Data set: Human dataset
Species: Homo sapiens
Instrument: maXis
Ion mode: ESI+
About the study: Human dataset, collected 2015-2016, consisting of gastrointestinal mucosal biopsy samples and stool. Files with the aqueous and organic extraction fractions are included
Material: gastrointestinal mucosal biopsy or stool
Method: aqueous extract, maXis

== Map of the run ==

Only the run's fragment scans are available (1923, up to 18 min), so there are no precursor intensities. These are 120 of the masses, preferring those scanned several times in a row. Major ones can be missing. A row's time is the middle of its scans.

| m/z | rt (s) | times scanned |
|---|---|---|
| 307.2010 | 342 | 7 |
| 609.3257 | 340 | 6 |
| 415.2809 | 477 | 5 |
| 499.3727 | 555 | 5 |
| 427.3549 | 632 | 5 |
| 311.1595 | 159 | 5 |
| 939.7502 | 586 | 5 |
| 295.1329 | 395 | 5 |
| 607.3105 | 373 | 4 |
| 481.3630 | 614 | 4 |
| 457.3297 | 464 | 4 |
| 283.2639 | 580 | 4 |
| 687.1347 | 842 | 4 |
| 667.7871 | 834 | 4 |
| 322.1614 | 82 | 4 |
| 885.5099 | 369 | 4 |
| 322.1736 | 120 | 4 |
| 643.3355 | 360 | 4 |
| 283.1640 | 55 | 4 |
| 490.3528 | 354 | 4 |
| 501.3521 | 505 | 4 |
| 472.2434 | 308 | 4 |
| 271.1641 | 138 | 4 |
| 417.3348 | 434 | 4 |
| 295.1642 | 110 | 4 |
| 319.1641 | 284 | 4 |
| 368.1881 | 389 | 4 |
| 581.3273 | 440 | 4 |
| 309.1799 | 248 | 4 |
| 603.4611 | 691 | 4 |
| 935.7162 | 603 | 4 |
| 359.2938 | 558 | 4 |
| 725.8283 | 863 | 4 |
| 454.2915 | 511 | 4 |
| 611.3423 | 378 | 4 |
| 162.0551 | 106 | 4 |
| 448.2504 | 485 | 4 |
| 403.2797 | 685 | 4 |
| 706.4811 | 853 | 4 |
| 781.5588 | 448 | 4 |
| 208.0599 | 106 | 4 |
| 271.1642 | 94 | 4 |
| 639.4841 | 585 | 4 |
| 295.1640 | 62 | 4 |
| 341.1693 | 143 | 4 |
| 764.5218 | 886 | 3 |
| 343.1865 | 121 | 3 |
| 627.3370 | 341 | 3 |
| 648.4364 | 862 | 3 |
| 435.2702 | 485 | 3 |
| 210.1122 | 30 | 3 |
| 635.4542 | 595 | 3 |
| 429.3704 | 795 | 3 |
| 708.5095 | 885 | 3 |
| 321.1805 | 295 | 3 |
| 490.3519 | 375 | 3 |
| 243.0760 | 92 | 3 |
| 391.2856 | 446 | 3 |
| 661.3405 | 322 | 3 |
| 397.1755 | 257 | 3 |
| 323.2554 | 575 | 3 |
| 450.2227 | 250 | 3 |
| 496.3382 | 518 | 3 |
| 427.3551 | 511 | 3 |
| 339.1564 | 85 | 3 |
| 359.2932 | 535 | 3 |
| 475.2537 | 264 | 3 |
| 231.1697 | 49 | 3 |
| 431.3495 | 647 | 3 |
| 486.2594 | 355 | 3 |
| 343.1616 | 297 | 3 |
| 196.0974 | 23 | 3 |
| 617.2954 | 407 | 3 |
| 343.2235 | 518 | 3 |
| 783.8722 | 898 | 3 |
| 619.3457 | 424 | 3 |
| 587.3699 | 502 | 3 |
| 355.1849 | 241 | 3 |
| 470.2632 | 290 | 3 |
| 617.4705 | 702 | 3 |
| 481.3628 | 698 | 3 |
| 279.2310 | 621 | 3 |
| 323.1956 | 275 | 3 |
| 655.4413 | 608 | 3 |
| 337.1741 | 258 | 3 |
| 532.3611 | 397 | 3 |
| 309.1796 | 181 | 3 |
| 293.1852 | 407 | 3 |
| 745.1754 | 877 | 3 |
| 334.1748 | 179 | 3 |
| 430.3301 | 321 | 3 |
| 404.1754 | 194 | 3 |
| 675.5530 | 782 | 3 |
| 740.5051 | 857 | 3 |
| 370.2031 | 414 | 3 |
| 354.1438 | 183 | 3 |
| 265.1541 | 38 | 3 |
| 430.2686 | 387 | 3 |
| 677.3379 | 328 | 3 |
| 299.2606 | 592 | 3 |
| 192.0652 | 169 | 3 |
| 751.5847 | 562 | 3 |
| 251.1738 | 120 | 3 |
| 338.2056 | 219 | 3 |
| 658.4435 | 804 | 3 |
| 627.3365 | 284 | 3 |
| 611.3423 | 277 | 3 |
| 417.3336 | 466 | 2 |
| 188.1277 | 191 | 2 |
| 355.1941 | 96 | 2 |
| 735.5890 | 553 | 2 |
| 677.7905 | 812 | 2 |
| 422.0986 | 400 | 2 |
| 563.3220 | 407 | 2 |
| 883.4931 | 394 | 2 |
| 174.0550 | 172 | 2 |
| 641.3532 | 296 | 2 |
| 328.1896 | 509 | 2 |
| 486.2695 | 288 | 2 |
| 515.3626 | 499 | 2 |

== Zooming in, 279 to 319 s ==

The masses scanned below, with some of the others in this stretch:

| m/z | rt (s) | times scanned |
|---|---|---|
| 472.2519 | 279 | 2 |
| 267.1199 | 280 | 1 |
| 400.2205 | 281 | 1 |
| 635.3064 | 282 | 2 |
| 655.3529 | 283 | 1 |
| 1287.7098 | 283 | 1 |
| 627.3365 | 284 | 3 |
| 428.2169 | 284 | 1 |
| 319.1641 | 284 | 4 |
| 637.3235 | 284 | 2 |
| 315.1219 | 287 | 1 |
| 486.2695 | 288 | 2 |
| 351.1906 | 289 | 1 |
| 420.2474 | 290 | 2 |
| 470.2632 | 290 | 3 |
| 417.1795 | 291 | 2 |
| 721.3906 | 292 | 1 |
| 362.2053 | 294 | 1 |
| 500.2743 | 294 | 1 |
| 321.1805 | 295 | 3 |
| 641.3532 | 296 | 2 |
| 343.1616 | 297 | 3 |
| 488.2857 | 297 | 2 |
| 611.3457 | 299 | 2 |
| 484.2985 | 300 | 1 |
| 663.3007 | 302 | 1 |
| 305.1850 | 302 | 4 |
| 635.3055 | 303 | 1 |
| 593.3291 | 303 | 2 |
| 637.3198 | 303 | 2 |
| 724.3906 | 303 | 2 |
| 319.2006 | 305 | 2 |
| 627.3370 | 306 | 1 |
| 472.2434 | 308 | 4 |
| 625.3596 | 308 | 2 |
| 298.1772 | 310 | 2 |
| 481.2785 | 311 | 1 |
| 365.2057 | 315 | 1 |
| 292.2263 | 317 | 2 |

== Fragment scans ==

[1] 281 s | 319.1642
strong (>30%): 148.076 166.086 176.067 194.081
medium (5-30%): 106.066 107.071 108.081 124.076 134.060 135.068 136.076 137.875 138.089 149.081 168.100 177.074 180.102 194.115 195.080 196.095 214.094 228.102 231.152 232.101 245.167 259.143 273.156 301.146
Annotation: Ion C17H23N2O4+, likely [M+H]+ of C17H22N2O4; structure open. Confidence 0.84.
Peaks:
  m/z 107.071 C4H11O3+
  m/z 108.081 C7H10N+
  m/z 124.076 C7H10NO+
  m/z 134.060 C8H8NO+
  m/z 135.068 C8H9NO+•
  m/z 136.076 C8H10NO+
  m/z 148.076 C9H10NO+
  m/z 166.086 C9H12NO2+
  m/z 180.102 C10H14NO2+
  m/z 194.081 C10H12NO3+
  m/z 195.080 C14H11O+
  m/z 214.094 C9H14N2O4+•
  m/z 228.102 C14H14NO2+ loss of C3H9NO2
  m/z 259.143 C15H19N2O2+ loss of C2H4O2

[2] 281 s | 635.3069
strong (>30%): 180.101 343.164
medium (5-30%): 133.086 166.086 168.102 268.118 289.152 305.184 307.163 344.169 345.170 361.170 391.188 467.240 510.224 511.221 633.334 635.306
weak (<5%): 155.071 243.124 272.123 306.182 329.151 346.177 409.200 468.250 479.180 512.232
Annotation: Best ion formula, uncertain: C34H43N4O8+. The call may need more than this one scan. Confidence 0.61.
Peaks:
  m/z 155.071 C8H11O3+
  m/z 166.086 C9H12NO2+
  m/z 168.102 C9H14NO2+
  m/z 180.101 C10H14NO2+
  m/z 243.124 C13H15N4O+
  m/z 268.118 C13H18NO5+
  m/z 272.123 C11H18N3O5+
  m/z 305.184 C17H25N2O3+
  m/z 343.164 C19H23N2O4+
  m/z 346.177 C18H24N3O4+
  m/z 361.170 C14H25N4O7+
  m/z 468.250 C26H34N3O5+
  m/z 479.180 C26H27N2O7+
  m/z 635.306 precursor

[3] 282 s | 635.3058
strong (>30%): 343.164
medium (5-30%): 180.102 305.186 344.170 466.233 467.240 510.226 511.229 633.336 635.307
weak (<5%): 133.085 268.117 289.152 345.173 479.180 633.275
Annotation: Best ion formula, uncertain: C34H43N4O8+. The call may need more than this one scan. Confidence 0.66.
Peaks:
  m/z 180.102 C10H14NO2+
  m/z 305.186 C17H25N2O3+
  m/z 343.164 C19H23N2O4+
  m/z 466.233 C26H32N3O5+
  m/z 510.226 C32H32NO5+
  m/z 511.229 C29H35O8+
  m/z 635.307 precursor

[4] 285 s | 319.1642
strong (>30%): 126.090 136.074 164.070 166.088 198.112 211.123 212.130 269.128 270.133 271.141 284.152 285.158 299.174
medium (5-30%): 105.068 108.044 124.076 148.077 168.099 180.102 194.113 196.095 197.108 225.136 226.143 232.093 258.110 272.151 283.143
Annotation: Best ion formula, uncertain: C17H23N2O4+. A better scan would help confirm this.

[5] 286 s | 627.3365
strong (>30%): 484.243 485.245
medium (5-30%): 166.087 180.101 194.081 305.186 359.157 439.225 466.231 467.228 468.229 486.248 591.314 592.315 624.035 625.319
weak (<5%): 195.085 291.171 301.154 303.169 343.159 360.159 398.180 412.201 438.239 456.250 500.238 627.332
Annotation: Ion C33H47N4O8+, likely [M+H]+ of C33H46N4O8; structure open. Confidence 0.84. Class: Tetrapyrroles and derivatives.
Peaks:
  m/z 180.101 C10H14NO2+
  m/z 194.081 C10H12NO3+
  m/z 291.171 C16H23N2O3+
  m/z 303.169 C17H23N2O3+
  m/z 305.186 C17H25N2O3+
  m/z 467.228 C25H31N4O5+
  m/z 484.243 C26H34N3O6+
  m/z 591.314 C33H43N4O6+ loss of 2 H2O
  m/z 627.332 precursor

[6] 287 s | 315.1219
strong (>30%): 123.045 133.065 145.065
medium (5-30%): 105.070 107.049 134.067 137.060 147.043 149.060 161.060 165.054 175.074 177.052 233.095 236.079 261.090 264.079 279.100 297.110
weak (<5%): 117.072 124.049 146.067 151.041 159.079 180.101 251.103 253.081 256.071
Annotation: Ion C18H19O5+, likely [M+H]+ of C18H18O5; structure open. Confidence 0.92. Class: Furanoid lignans.
Ranked candidates for C18H18O5 [M+H]+:
  21% 5-Hydroxyenterolactone, O=C1OCC(Cc2cccc(O)c2)C1Cc1cc(O)cc(O)c1
  10% 4'-Hydroxyenterolactone, O=C1OCC(Cc2ccc(O)c(O)c2)C1Cc1cccc(O)c1
  8% 4-Hydroxyenterolactone, O=C1OCC(Cc2cccc(O)c2)C1Cc1ccc(O)c(O)c1
  4% 2-Hydroxyenterolactone, O=C1OCC(Cc2cccc(O)c2)C1Cc1cccc(O)c1O
  4% 6-Hydroxyenterolactone, O=C1OCC(Cc2cccc(O)c2)C1Cc1cc(O)ccc1O
  53% something else
Peaks:
  m/z 105.070 C8H9+
  m/z 107.049 C7H7O+
  m/z 123.045 C7H7O2+
  m/z 133.065 C9H9O+
  m/z 137.060 C8H9O2+
  m/z 145.065 C10H9O+
  m/z 147.043 C9H7O2+
  m/z 149.060 C9H9O2+
  m/z 161.060 C10H9O2+
  m/z 165.054 C9H9O3+
  m/z 233.095 C17H13O+
  m/z 261.090 C18H13O2+ loss of 3 H2O
  m/z 279.100 C18H15O3+ loss of 2 H2O

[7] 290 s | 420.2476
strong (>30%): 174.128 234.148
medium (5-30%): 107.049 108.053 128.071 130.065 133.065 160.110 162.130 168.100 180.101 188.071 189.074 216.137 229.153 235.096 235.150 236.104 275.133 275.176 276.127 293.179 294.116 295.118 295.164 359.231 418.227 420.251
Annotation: Best ion formula, uncertain: C22H34N3O5+. A better scan would help confirm this. Confidence 0.75.
Peaks:
  m/z 107.049 C7H7O+
  m/z 128.071 C6H10NO2+
  m/z 130.065 C9H8N+
  m/z 133.065 C9H9O+
  m/z 174.128 C12H16N+
  m/z 180.101 C10H14NO2+
  m/z 188.071 C11H10NO2+
  m/z 234.148 C14H20NO2+
  m/z 235.096 C13H15O4+
  m/z 236.104 C11H14N3O3+
  m/z 275.176 C16H23N2O2+
  m/z 295.118 C13H17N3O5+•
  m/z 295.164 C15H23N2O4+
  m/z 359.231 C21H31N2O3+ loss of CH3NO2
  m/z 420.251 precursor

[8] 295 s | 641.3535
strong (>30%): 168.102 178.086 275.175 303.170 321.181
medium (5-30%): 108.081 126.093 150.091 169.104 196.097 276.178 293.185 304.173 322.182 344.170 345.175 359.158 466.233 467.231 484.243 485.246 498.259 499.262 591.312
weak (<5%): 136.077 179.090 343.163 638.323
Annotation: Best ion formula, uncertain: C34H49N4O8+. Another ion of the same compound would help confirm this. Confidence 0.70.
Peaks:
  m/z 108.081 C7H10N+
  m/z 150.091 C9H12NO+
  m/z 168.102 C9H14NO2+
  m/z 178.086 C10H12NO2+
  m/z 196.097 C10H14NO3+
  m/z 275.175 C16H23N2O2+
  m/z 293.185 C16H25N2O3+
  m/z 303.170 C17H23N2O3+
  m/z 321.181 C17H25N2O4+
  m/z 344.170 C16H26NO7+
  m/z 345.175 C14H25N4O6+
  m/z 359.158 C19H23N2O5+
  m/z 466.233 C26H32N3O5+
  m/z 467.231 C25H31N4O5+
  m/z 484.243 C26H34N3O6+
  m/z 498.259 C27H36N3O6+

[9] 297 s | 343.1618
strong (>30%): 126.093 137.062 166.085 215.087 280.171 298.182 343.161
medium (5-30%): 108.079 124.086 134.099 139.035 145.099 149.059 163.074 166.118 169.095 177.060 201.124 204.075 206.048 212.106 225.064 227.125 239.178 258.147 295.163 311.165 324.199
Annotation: Composition C17H24N2NaO4+; not identified further. Another ion of the same compound would help confirm this.

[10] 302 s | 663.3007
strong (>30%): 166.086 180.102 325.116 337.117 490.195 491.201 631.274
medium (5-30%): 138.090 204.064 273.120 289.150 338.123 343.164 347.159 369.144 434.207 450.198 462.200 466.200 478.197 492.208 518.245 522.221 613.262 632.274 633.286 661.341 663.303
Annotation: Ion C35H43N4O9+, likely [M+H]+ of C35H42N4O9; structure open. Confidence 0.94. Class: Tetrapyrroles and derivatives.
Ranked candidates for C35H42N4O9 [M+H]+:
  22% COC(=O)C1C(=O)c2c([nH]c(Cc3[nH]c(C=O)c(C)c3CCO)c2C)C1c1[nH]c(CC2NC(=O)C(CCO)=C2C)c(C)c1CCC(=O)O (in silico)
  78% something else
Peaks:
  m/z 138.090 C8H12NO+
  m/z 166.086 C9H12NO2+
  m/z 180.102 C10H14NO2+
  m/z 204.064 C11H10NO3+
  m/z 289.150 C11H21N4O5+
  m/z 325.116 C18H17N2O4+
  m/z 337.117 C19H17N2O4+
  m/z 343.164 C19H23N2O4+
  m/z 347.159 C18H23N2O5+
  m/z 369.144 C20H21N2O5+
  m/z 434.207 C25H28N3O4+
  m/z 462.200 C26H28N3O5+
  m/z 466.200 C30H28NO4+
  m/z 478.197 C26H28N3O6+
  m/z 490.195 C27H28N3O6+
  m/z 491.201 C24H31N2O9+
  m/z 492.208 C24H32N2O9+•
  m/z 518.245 C33H32N3O3+
  m/z 522.221 C28H32N3O7+
  m/z 613.262 C34H37N4O7+
  m/z 631.274 C34H39N4O8+ loss of CH4O
  m/z 663.303 precursor

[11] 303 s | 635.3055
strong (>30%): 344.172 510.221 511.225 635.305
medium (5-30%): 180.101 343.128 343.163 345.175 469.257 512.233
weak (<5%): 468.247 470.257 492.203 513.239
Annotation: Ion C34H43N4O8+, likely [M+H]+ of C34H42N4O8; structure open. Confidence 0.96. Class: Tetrapyrroles and derivatives.
Peaks:
  m/z 180.101 C10H14NO2+
  m/z 343.128 C18H19N2O5+
  m/z 343.163 C19H23N2O4+
  m/z 470.257 C33H32N3+
  m/z 492.203 C28H30NO7+
  m/z 510.221 C27H32N3O7+
  m/z 512.233 C31H32N2O5+•
  m/z 635.305 precursor

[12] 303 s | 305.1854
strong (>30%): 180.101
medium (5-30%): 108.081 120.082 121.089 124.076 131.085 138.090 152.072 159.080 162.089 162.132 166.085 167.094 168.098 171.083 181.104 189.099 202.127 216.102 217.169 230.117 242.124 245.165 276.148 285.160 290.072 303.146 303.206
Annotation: Best ion formula, uncertain: C17H25N2O3+. Confidence 0.57.
Peaks:
  m/z 108.081 C7H10N+
  m/z 124.076 C7H10NO+
  m/z 131.085 C10H11+
  m/z 138.090 C8H12NO+
  m/z 159.080 C11H11O+
  m/z 166.085 C9H12NO2+
  m/z 180.101 C10H14NO2+
  m/z 216.102 C13H14NO2+ loss of C4H11NO
  m/z 217.169 C14H21N2+ loss of C3H4O3
  m/z 230.117 C14H16NO2+ loss of C3H9NO
  m/z 245.165 C15H21N2O+ loss of C2H4O2

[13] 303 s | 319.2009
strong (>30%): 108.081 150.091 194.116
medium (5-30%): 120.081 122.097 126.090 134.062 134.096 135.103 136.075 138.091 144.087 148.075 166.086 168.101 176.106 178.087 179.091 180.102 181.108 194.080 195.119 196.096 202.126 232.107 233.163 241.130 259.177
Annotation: Candidate ion formulas, none certain: C18H27N2O3+, score 0.60. Top candidate: [M+H]+ of C18H26N2O3. Under C18H27N2O3+: assigned ions: 233.163 C14H21N2O+, 196.096 C10H14NO3+, 194.116 C11H16NO2+, 194.080 C10H12NO3+, 180.102 C10H14NO2+, 178.087 C10H12NO2+, 176.106 C11H14NO+, 166.086 C9H12NO2+, 150.091 C9H12NO+, 148.075 C9H10NO+, 138.091 C8H12NO+, 136.075 C8H10NO+, 134.096 C9H12N+, 122.097 C8H12N+, 120.081 C8H10N+, 108.081 C7H10N+.

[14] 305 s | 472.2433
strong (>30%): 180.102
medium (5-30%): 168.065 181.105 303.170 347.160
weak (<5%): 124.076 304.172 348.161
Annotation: Candidate ion formulas, none certain: C25H34N3O6+, score 0.17.

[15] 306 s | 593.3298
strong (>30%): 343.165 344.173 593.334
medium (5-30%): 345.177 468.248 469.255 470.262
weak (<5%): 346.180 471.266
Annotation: Ion C33H45N4O6+, likely [M+H]+ of C33H44N4O6; structure open. Confidence 0.88. Class: Tetrapyrroles and derivatives.
Ranked candidates for C33H44N4O6 [M+H]+:
  12% CCC1=C(C)C(=O)NC1CC1=NC(=Cc2[nH]c(CC3NC(=O)C(CC)C3C)c(C)c2CCC(=O)O)C(CCC(=O)O)=C1C (in silico)
  4% CCC=C(C)C(Cc1[nH]c(C=C2N=C(CC3NC(=O)C(C)=C3CC)C(C)=C2CCC(=O)O)c(CCC(=O)O)c1C)NC=O
  84% something else
Peaks:
  m/z 343.165 C19H23N2O4+
  m/z 344.173 C19H24N2O4+•
  m/z 468.248 C26H34N3O5+
  m/z 469.255 C28H37O6+
  m/z 470.262 C26H36N3O5+
  m/z 593.334 precursor

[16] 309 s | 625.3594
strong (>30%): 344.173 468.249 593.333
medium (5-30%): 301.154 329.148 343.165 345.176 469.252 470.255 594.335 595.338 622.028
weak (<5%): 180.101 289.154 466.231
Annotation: Ion C34H49N4O7+, likely [M+H]+ of C34H48N4O7; structure open. Confidence 0.94.
Peaks:
  m/z 301.154 C17H21N2O3+
  m/z 329.148 C18H21N2O4+
  m/z 343.165 C19H23N2O4+
  m/z 344.173 C19H24N2O4+•
  m/z 468.249 C26H34N3O5+
  m/z 593.333 C33H45N4O6+ loss of CH4O

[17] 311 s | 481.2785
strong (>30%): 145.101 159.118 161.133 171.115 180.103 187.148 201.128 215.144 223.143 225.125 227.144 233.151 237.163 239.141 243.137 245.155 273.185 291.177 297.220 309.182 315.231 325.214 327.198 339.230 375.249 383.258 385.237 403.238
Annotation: Best ion formula, uncertain: C26H41O8+. A better scan would help confirm this. Confidence 0.75.
Peaks:
  m/z 145.101 C11H13+
  m/z 159.118 C12H15+
  m/z 161.133 C12H17+
  m/z 187.148 C14H19+
  m/z 201.128 C14H17O+
  m/z 215.144 C15H19O+
  m/z 227.144 C16H19O+
  m/z 237.163 C18H21+
  m/z 239.141 C17H19O+
  m/z 243.137 C16H19O2+
  m/z 245.155 C16H21O2+
  m/z 273.185 C18H25O2+
  m/z 297.220 C21H29O+
  m/z 315.231 C21H31O2+
  m/z 339.230 C23H31O2+
  m/z 383.258 C25H35O3+
  m/z 385.237 C24H33O4+

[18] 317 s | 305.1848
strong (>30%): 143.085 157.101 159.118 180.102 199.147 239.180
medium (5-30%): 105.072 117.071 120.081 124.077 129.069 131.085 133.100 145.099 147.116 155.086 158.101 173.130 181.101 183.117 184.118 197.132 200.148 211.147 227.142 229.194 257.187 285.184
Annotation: Best ion formula, uncertain: C17H25N2O3+. A better scan would help confirm this.

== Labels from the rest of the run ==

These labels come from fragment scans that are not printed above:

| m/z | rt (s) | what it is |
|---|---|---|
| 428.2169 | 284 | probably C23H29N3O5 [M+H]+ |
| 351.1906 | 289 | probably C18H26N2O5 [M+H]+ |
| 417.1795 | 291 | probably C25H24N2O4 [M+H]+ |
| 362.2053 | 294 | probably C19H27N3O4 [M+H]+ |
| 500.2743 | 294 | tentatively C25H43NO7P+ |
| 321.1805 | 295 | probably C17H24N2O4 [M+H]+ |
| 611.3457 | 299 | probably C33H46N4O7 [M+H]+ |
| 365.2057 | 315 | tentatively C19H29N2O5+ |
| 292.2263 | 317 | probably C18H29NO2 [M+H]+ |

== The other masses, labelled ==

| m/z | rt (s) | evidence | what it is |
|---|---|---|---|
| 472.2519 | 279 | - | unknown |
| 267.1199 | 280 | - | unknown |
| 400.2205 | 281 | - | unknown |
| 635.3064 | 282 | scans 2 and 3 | tentatively C34H43N4O8+ |
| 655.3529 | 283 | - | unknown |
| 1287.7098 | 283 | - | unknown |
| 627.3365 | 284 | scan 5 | probably C33H46N4O8 [M+H]+ |
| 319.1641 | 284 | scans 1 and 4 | probably C17H22N2O4 [M+H]+ |
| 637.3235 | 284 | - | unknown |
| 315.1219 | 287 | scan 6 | probably C18H18O5 [M+H]+ |
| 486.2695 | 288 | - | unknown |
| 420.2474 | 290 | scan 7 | tentatively C22H34N3O5+ |
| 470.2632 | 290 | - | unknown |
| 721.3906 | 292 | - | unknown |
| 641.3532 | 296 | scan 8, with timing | probably [2M+H]+ of the molecule that gives 321.1805 (C17H24N2O4) |
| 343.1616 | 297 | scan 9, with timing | probably [M+Na]+ of the molecule that gives 321.1805 (C17H24N2O4) |
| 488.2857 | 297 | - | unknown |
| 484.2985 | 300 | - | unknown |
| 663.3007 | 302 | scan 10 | probably C35H42N4O9 [M+H]+ |
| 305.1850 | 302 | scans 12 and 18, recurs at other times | tentatively C17H25N2O3+ (perhaps background, or a peak's tail) |
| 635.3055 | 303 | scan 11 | probably C34H42N4O8 [M+H]+ |
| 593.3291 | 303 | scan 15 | probably C33H44N4O6 [M+H]+ |
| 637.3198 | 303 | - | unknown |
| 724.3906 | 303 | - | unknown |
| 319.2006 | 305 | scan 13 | unknown |
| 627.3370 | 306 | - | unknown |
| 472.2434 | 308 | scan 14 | unknown |
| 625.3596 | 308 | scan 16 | probably C34H48N4O7 [M+H]+ |
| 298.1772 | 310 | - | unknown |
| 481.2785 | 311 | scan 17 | tentatively C26H41O8+ |

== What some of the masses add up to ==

- At 295 s, 3 masses probably come from one molecule, C17H24N2O4: 321.1805 [M+H]+, 343.1616 [M+Na]+ and 641.3532 [2M+H]+.